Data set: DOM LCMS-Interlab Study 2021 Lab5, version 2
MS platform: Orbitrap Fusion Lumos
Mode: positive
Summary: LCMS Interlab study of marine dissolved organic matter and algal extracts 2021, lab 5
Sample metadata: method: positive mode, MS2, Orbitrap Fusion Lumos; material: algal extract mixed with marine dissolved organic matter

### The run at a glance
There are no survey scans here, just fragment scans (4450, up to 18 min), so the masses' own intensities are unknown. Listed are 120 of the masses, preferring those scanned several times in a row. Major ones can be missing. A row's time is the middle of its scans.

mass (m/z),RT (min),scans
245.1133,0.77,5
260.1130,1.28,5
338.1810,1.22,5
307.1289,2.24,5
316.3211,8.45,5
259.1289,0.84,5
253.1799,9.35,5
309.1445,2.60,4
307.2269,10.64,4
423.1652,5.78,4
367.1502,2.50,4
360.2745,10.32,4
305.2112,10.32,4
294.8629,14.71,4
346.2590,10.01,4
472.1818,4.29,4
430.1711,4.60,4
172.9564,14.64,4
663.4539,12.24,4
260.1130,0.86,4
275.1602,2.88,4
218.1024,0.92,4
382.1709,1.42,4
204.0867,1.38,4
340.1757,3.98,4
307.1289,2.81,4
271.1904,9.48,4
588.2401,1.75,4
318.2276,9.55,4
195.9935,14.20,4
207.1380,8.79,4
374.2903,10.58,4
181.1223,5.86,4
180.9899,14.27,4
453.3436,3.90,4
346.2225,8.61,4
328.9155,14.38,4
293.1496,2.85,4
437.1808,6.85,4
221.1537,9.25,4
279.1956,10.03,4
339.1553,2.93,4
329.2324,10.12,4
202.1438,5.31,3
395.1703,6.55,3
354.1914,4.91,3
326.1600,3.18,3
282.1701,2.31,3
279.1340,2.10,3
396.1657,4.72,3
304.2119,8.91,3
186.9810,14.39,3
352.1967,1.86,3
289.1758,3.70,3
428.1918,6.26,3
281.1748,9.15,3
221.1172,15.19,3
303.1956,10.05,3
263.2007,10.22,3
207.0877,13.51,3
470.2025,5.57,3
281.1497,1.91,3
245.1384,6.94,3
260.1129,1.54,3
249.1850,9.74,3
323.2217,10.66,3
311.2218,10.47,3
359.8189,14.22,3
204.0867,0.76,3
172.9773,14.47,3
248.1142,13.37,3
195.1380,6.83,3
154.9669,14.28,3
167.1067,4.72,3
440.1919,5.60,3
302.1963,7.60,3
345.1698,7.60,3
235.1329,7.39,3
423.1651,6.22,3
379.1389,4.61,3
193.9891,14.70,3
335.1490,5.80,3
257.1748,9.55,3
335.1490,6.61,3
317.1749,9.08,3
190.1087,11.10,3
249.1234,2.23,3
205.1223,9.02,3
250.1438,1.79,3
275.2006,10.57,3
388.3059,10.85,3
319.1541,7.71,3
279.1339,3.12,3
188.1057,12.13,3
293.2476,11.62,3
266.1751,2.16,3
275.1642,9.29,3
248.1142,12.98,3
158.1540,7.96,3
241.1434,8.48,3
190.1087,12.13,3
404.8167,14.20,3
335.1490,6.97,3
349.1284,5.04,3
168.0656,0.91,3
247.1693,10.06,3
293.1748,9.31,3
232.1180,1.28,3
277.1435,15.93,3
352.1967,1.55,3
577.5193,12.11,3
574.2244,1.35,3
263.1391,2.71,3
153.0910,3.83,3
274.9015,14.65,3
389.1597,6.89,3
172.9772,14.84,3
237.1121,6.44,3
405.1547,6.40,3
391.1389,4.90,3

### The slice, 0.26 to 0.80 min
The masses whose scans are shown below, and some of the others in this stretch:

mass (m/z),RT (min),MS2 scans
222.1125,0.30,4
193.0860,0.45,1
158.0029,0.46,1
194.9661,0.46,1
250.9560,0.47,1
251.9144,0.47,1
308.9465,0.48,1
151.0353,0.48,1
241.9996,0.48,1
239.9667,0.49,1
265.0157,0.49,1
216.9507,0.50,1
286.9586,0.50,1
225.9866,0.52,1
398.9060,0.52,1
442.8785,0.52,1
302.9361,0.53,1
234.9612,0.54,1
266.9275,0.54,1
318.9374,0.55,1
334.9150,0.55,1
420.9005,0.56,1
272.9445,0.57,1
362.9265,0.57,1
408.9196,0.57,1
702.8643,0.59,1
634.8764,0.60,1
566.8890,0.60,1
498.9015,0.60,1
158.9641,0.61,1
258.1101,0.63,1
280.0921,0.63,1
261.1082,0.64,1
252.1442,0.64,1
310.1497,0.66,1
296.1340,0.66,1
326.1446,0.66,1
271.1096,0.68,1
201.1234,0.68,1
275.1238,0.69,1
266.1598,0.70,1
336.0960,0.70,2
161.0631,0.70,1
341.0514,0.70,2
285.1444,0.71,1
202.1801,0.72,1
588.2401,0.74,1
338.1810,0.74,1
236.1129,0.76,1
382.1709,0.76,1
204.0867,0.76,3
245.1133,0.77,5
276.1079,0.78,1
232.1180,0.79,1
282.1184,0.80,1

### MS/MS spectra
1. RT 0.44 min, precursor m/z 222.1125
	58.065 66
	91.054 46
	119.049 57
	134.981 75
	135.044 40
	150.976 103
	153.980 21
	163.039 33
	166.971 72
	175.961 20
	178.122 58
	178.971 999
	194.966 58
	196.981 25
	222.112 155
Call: Ion formula probably C12H16NO3+. Some main peaks are unassigned, so the spectrum may be mixed.

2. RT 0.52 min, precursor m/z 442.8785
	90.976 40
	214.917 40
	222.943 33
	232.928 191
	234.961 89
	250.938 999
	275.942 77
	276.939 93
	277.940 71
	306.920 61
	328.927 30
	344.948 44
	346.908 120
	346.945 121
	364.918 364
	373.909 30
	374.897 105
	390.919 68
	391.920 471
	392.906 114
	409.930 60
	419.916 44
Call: Reads as inorganic or metal-containing ion.

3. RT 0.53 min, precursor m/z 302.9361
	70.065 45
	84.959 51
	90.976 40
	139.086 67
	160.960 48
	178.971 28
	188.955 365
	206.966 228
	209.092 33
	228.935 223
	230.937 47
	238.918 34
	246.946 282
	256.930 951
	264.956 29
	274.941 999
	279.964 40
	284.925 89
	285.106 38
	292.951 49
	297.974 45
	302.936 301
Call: Reads as inorganic or metal-containing ion.

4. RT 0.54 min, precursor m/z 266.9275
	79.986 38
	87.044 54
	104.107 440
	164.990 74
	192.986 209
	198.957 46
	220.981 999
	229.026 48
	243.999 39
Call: No annotation.

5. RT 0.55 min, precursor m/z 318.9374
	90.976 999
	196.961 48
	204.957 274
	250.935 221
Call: Reads as inorganic or metal-containing ion.

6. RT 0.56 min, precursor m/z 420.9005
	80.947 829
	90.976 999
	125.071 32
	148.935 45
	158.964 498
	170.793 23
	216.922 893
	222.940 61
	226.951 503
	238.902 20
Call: Reads as inorganic or metal-containing ion.

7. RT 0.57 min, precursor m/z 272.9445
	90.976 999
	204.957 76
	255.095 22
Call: Reads as inorganic or metal-containing ion.

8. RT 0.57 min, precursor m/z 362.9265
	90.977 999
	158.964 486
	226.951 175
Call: Reads as salt cluster ion.

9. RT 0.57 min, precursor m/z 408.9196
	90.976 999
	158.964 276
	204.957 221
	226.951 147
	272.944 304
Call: Reads as inorganic or metal-containing ion.

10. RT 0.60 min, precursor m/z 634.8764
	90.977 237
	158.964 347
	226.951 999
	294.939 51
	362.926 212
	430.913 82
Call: Reads as salt cluster ion.

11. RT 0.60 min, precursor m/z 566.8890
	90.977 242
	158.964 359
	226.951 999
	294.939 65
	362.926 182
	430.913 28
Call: Reads as salt cluster ion.

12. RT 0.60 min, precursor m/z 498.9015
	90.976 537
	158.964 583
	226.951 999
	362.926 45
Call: Reads as salt cluster ion.

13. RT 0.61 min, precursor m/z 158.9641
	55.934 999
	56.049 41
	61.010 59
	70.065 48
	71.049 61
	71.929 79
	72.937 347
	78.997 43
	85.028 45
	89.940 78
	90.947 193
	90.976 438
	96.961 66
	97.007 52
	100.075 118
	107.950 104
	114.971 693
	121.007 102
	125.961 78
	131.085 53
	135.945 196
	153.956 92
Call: Reads as salt cluster ion.

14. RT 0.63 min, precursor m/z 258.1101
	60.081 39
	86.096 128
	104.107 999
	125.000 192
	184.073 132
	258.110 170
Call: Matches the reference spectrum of Glycero-3-phosphocholine. Formula C8H20NO6P, ion [M+H]+, structure C[N+](C)(C)CCOP(=O)([O-])OCC(O)CO.
Fragment ions:
- m/z 60.081 C3H10N+
- m/z 86.096 C5H12N+
- m/z 104.107 C5H14NO+
- m/z 125.000 C2H6O4P+
- m/z 184.073 C5H15NO4P+ loss of C3H6O2
- m/z 258.110 C8H21NO6P+ precursor

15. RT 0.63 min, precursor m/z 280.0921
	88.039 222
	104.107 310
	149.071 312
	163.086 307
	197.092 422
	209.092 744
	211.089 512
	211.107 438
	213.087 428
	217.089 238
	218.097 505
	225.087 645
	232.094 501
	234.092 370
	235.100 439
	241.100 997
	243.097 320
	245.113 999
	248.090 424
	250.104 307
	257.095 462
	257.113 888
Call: Comes out with scan 14, and together they fit one molecule, C8H20NO6P, as [M+H]+ there and [M+Na]+ here. That would make the ion C8H20NNaO6P+.

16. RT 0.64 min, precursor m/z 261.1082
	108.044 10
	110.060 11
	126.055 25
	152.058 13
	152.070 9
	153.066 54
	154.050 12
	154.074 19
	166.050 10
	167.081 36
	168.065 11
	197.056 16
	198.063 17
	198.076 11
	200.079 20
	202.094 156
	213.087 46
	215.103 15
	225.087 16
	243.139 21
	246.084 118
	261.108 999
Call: Ion C10H17N2O6+, likely [M+H]+ of C10H16N2O6; structure open. Likely class: Carboxylic acids and derivatives.
Fragment ions:
- m/z 108.044 C6H6NO+
- m/z 110.060 C6H8NO+
- m/z 126.055 C6H8NO2+
- m/z 152.070 C8H10NO2+
- m/z 153.066 C7H9N2O2+
- m/z 154.050 C7H8NO3+
- m/z 154.074 C7H10N2O2+•
- m/z 166.050 C8H8NO3+
- m/z 167.081 C8H11N2O2+ loss of C2H6O4
- m/z 168.065 C8H10NO3+ loss of C2H7NO3
- m/z 197.056 C8H9N2O4+
- m/z 198.063 C8H10N2O4+•
- m/z 198.076 C9H12NO4+ loss of CH5NO2
- m/z 200.079 C8H12N2O4+•
- m/z 213.087 C9H13N2O4+ loss of CH4O2
- m/z 215.103 C9H15N2O4+ loss of CH2O2
- m/z 225.087 C10H13N2O4+ loss of 2 H2O
- m/z 246.084 C9H14N2O6+•
- m/z 261.108 C10H17N2O6+ precursor
Chance of each structure for C10H16N2O6 [M+H]+:
- COC1=C(N)CC(O)(CO)C(O)C1=NCC(=O)O (in silico): 0.12
- COC1=C(N)C(O)C(O)(CO)CC1=NCC(=O)O (in silico): 0.07
- something else: 0.81

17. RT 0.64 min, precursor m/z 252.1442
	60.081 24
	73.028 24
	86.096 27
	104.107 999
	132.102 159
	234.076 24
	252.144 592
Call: Ion formula probably C10H22NO6+.
Fragment ions:
- m/z 104.107 C5H14NO+
- m/z 132.102 C6H14NO2+
- m/z 252.144 C10H22NO6+ precursor

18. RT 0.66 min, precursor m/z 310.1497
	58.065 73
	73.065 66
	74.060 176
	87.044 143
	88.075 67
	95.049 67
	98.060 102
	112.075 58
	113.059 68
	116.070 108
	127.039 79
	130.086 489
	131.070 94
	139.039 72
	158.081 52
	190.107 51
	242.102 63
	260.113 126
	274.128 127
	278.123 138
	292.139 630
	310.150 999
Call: Composition C12H24NO8+; not identified further.
Fragment ions:
- m/z 58.065 C3H8N+
- m/z 73.065 C4H9O+
- m/z 74.060 C3H8NO+
- m/z 87.044 C4H7O2+
- m/z 88.075 C4H10NO+
- m/z 95.049 C6H7O+
- m/z 98.060 C5H8NO+
- m/z 112.075 C6H10NO+
- m/z 113.059 C6H9O2+
- m/z 116.070 C5H10NO2+
- m/z 127.039 C6H7O3+
- m/z 130.086 C6H12NO2+
- m/z 131.070 C6H11O3+
- m/z 139.039 C7H7O3+
- m/z 158.081 C7H12NO3+
- m/z 190.107 C8H16NO4+
- m/z 242.102 C11H16NO5+
- m/z 260.113 C11H18NO6+
- m/z 274.128 C12H20NO6+ loss of 2 H2O
- m/z 278.123 C11H20NO7+ loss of CH4O
- m/z 292.139 C12H22NO7+ loss of H2O
- m/z 310.150 C12H24NO8+ precursor

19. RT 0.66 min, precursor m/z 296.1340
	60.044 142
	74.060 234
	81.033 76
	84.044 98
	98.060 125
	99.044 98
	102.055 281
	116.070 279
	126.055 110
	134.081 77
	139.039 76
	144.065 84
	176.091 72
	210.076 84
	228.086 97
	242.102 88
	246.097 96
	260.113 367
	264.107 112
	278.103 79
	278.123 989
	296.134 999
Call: Ion C11H22NO8+, likely [M+H]+ of C11H21NO8; structure open.
Fragment ions:
- m/z 60.044 C2H6NO+
- m/z 74.060 C3H8NO+
- m/z 81.033 C5H5O+
- m/z 84.044 C4H6NO+
- m/z 98.060 C5H8NO+
- m/z 99.044 C5H7O2+
- m/z 102.055 C4H8NO2+
- m/z 116.070 C5H10NO2+
- m/z 126.055 C6H8NO2+
- m/z 134.081 C5H12NO3+
- m/z 139.039 C7H7O3+
- m/z 144.065 C6H10NO3+
- m/z 176.091 C7H14NO4+
- m/z 210.076 C10H12NO4+
- m/z 228.086 C10H14NO5+
- m/z 242.102 C11H16NO5+ loss of 3 H2O
- m/z 246.097 C10H16NO6+
- m/z 260.113 C11H18NO6+ loss of 2 H2O
- m/z 264.107 C10H18NO7+ loss of CH4O
- m/z 278.123 C11H20NO7+ loss of H2O
- m/z 296.134 C11H22NO8+ precursor

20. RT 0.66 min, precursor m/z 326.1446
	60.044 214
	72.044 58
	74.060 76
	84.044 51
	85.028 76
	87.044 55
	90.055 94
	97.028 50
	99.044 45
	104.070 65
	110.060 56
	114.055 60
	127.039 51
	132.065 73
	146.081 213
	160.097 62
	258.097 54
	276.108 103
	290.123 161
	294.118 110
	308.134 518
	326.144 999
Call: Ion C12H24NO9+, likely [M+H]+ of C12H23NO9; structure open.
Fragment ions:
- m/z 60.044 C2H6NO+
- m/z 72.044 C3H6NO+
- m/z 74.060 C3H8NO+
- m/z 84.044 C4H6NO+
- m/z 85.028 C4H5O2+
- m/z 87.044 C4H7O2+
- m/z 90.055 C3H8NO2+
- m/z 97.028 C5H5O2+
- m/z 99.044 C5H7O2+
- m/z 104.070 C4H10NO2+
- m/z 110.060 C6H8NO+
- m/z 114.055 C5H8NO2+
- m/z 127.039 C6H7O3+
- m/z 132.065 C5H10NO3+
- m/z 146.081 C6H12NO3+
- m/z 160.097 C7H14NO3+
- m/z 258.097 C11H16NO6+
- m/z 276.108 C11H18NO7+
- m/z 290.123 C12H20NO7+ loss of 2 H2O
- m/z 294.118 C11H20NO8+ loss of CH4O
- m/z 308.134 C12H22NO8+ loss of H2O
- m/z 326.144 C12H24NO9+ precursor

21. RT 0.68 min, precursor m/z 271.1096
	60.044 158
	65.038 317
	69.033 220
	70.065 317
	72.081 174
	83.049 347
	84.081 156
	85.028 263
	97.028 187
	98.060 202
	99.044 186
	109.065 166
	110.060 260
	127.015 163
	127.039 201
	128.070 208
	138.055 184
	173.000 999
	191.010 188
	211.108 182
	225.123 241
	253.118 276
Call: Low-mass fragments fit 138.055 C7H8NO2+, 128.070 C6H10NO2+, 127.039 C6H7O3+, 110.060 C6H8NO+, 109.065 C7H9O+, 99.044 C5H7O2+, 98.060 C5H8NO+, 97.028 C5H5O2+, 85.028 C4H5O2+, 84.081 C5H10N+, 83.049 C5H7O+, 72.081 C4H10N+, 70.065 C4H8N+, 69.033 C4H5O+, 65.038 C5H5+, 60.044 C2H6NO+. Commonly read as 84.081 (lysine or pipecolate immonium), 70.065 (proline immonium), though other structures fit.

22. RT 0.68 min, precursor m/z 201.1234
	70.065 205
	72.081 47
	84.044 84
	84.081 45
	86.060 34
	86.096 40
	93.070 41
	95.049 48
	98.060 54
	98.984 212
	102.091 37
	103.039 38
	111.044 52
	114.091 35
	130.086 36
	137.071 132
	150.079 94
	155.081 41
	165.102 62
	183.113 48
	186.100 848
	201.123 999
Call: Composition C9H17N2O3+; not identified further.
Fragment ions:
- m/z 70.065 C4H8N+
- m/z 72.081 C4H10N+
- m/z 84.044 C4H6NO+
- m/z 84.081 C5H10N+
- m/z 86.096 C5H12N+
- m/z 93.070 C7H9+
- m/z 95.049 C6H7O+
- m/z 98.060 C5H8NO+
- m/z 102.091 C5H12NO+ loss of C4H5NO2
- m/z 103.039 C4H7O3+ loss of C5H10N2
- m/z 111.044 C6H7O2+ loss of C3H10N2O
- m/z 114.091 C6H12NO+ loss of C3H5NO2
- m/z 130.086 C6H12NO2+ loss of C3H5NO
- m/z 137.071 C7H9N2O+
- m/z 150.079 C8H10N2O+•
- m/z 155.081 C7H11N2O2+ loss of C2H6O
- m/z 165.102 C9H13N2O+ loss of 2 H2O
- m/z 183.113 C9H15N2O2+ loss of H2O
- m/z 201.123 C9H17N2O3+ precursor

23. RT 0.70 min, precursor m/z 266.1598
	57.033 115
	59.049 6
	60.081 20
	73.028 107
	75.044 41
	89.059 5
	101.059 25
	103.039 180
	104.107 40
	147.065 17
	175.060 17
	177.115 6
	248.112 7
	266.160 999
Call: Precursor ion composition C11H24NO6+; no structure assigned.
Fragment ions:
- m/z 57.033 C3H5O+
- m/z 73.028 C3H5O2+
- m/z 75.044 C3H7O2+
- m/z 101.059 C5H9O2+
- m/z 103.039 C4H7O3+
- m/z 147.065 C6H11O4+
- m/z 266.160 C11H24NO6+ precursor

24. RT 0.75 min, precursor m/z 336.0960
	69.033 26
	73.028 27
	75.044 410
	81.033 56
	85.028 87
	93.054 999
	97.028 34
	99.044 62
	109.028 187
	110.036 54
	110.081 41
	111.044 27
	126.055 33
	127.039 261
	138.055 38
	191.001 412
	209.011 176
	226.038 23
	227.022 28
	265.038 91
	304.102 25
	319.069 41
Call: Tentatively O=S(=O)(O)CC1OC(OCC(O)CO)C(O)C(O)C1O or a related isomer (C9H18O10S, [M+NH4]+).
Fragment ions:
- m/z 75.044 C3H7O2+
- m/z 81.033 C5H5O+
- m/z 85.028 C4H5O2+
- m/z 93.054 C3H9O3+
- m/z 99.044 C5H7O2+
- m/z 109.028 C6H5O2+
- m/z 127.039 C6H7O3+
- m/z 191.001 C6H7O5S+
- m/z 209.011 C6H9O6S+
- m/z 265.038 C9H13O7S+
- m/z 319.069 C9H19O10S+ loss of NH3

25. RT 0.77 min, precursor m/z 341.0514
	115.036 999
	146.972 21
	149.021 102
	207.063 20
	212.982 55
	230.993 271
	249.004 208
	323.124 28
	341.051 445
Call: Appears at about the same time as scan 24, and together they fit one molecule, C9H18O10S, as [M+NH4]+ there and [M+Na]+ here. [M+Na]+ of C9H18O10S; probably O=S(=O)(O)CC1OC(OCC(O)CO)C(O)C(O)C1O or a near isomer.
Fragment ions:
- m/z 115.036 C3H8NaO3+
- m/z 249.004 C6H10NaO7S+ loss of C3H8O3
- m/z 341.051 C9H18NaO10S+ precursor

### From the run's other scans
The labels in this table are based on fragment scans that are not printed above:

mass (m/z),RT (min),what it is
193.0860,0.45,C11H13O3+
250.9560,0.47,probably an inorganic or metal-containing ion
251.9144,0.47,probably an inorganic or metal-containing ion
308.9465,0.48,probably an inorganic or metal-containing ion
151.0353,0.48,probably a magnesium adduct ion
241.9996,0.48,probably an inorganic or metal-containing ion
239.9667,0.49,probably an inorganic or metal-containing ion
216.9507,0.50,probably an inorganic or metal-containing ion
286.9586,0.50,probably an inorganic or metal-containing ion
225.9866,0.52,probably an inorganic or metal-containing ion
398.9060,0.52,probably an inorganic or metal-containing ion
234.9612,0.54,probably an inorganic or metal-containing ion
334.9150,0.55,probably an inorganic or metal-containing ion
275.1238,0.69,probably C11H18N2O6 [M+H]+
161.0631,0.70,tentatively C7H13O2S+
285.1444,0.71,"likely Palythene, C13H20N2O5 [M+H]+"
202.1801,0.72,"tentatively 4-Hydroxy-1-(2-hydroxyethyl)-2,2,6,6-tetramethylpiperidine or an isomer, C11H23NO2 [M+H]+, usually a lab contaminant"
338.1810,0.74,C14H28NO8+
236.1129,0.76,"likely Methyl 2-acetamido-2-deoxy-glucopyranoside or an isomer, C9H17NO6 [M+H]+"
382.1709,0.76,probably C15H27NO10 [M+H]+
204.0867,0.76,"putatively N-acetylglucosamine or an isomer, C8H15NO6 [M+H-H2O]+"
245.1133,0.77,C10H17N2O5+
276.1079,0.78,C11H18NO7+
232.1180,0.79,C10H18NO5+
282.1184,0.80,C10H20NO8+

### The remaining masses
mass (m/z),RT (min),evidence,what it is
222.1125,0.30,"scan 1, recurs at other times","tentatively C12H16NO3+ (the spectrum may be mixed) (perhaps background, or a peak's tail)"
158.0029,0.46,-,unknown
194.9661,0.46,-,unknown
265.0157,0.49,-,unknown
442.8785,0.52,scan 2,probably an inorganic or metal-containing ion
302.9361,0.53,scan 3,probably an inorganic or metal-containing ion
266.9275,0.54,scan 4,unknown
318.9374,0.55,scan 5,probably an inorganic or metal-containing ion
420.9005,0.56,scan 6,probably an inorganic or metal-containing ion
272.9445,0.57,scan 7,probably an inorganic or metal-containing ion
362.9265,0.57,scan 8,probably a salt cluster ion
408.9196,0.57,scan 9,probably an inorganic or metal-containing ion
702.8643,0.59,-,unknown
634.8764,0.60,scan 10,probably a salt cluster ion
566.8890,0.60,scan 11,probably a salt cluster ion
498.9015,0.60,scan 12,probably a salt cluster ion
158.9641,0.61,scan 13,probably a salt cluster ion
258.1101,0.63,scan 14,"putatively Glycero-3-phosphocholine, C8H20NO6P [M+H]+"
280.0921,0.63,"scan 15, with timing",probably [M+Na]+ of the molecule that gives 258.1101 (putatively Glycero-3-phosphocholine)
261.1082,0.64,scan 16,probably C10H16N2O6 [M+H]+
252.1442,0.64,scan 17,tentatively C10H22NO6+
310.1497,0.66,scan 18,C12H24NO8+
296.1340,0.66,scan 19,probably C11H21NO8 [M+H]+
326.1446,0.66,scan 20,probably C12H23NO9 [M+H]+
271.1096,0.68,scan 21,unknown
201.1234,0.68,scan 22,C9H17N2O3+
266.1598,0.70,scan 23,C11H24NO6+
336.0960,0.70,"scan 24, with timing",probably [M+NH4]+ of the molecule that gives 341.0514 (likely O=S(=O)(O)CC1OC(OCC(O)CO)C(O)C(O)C1O or an isomer)
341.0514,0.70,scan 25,"likely O=S(=O)(O)CC1OC(OCC(O)CO)C(O)C(O)C1O or an isomer, C9H18O10S [M+Na]+"
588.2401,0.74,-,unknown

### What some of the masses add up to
- At 0.63 min, 2 masses probably come from one molecule, putatively Glycero-3-phosphocholine (C8H20NO6P): 258.1101 [M+H]+ and 280.0921 [M+Na]+.
- At 0.70 min, 2 masses probably come from one molecule, likely O=S(=O)(O)CC1OC(OCC(O)CO)C(O)C(O)C1O or an isomer (C9H18O10S): 341.0514 [M+Na]+ and 336.0960 [M+NH4]+.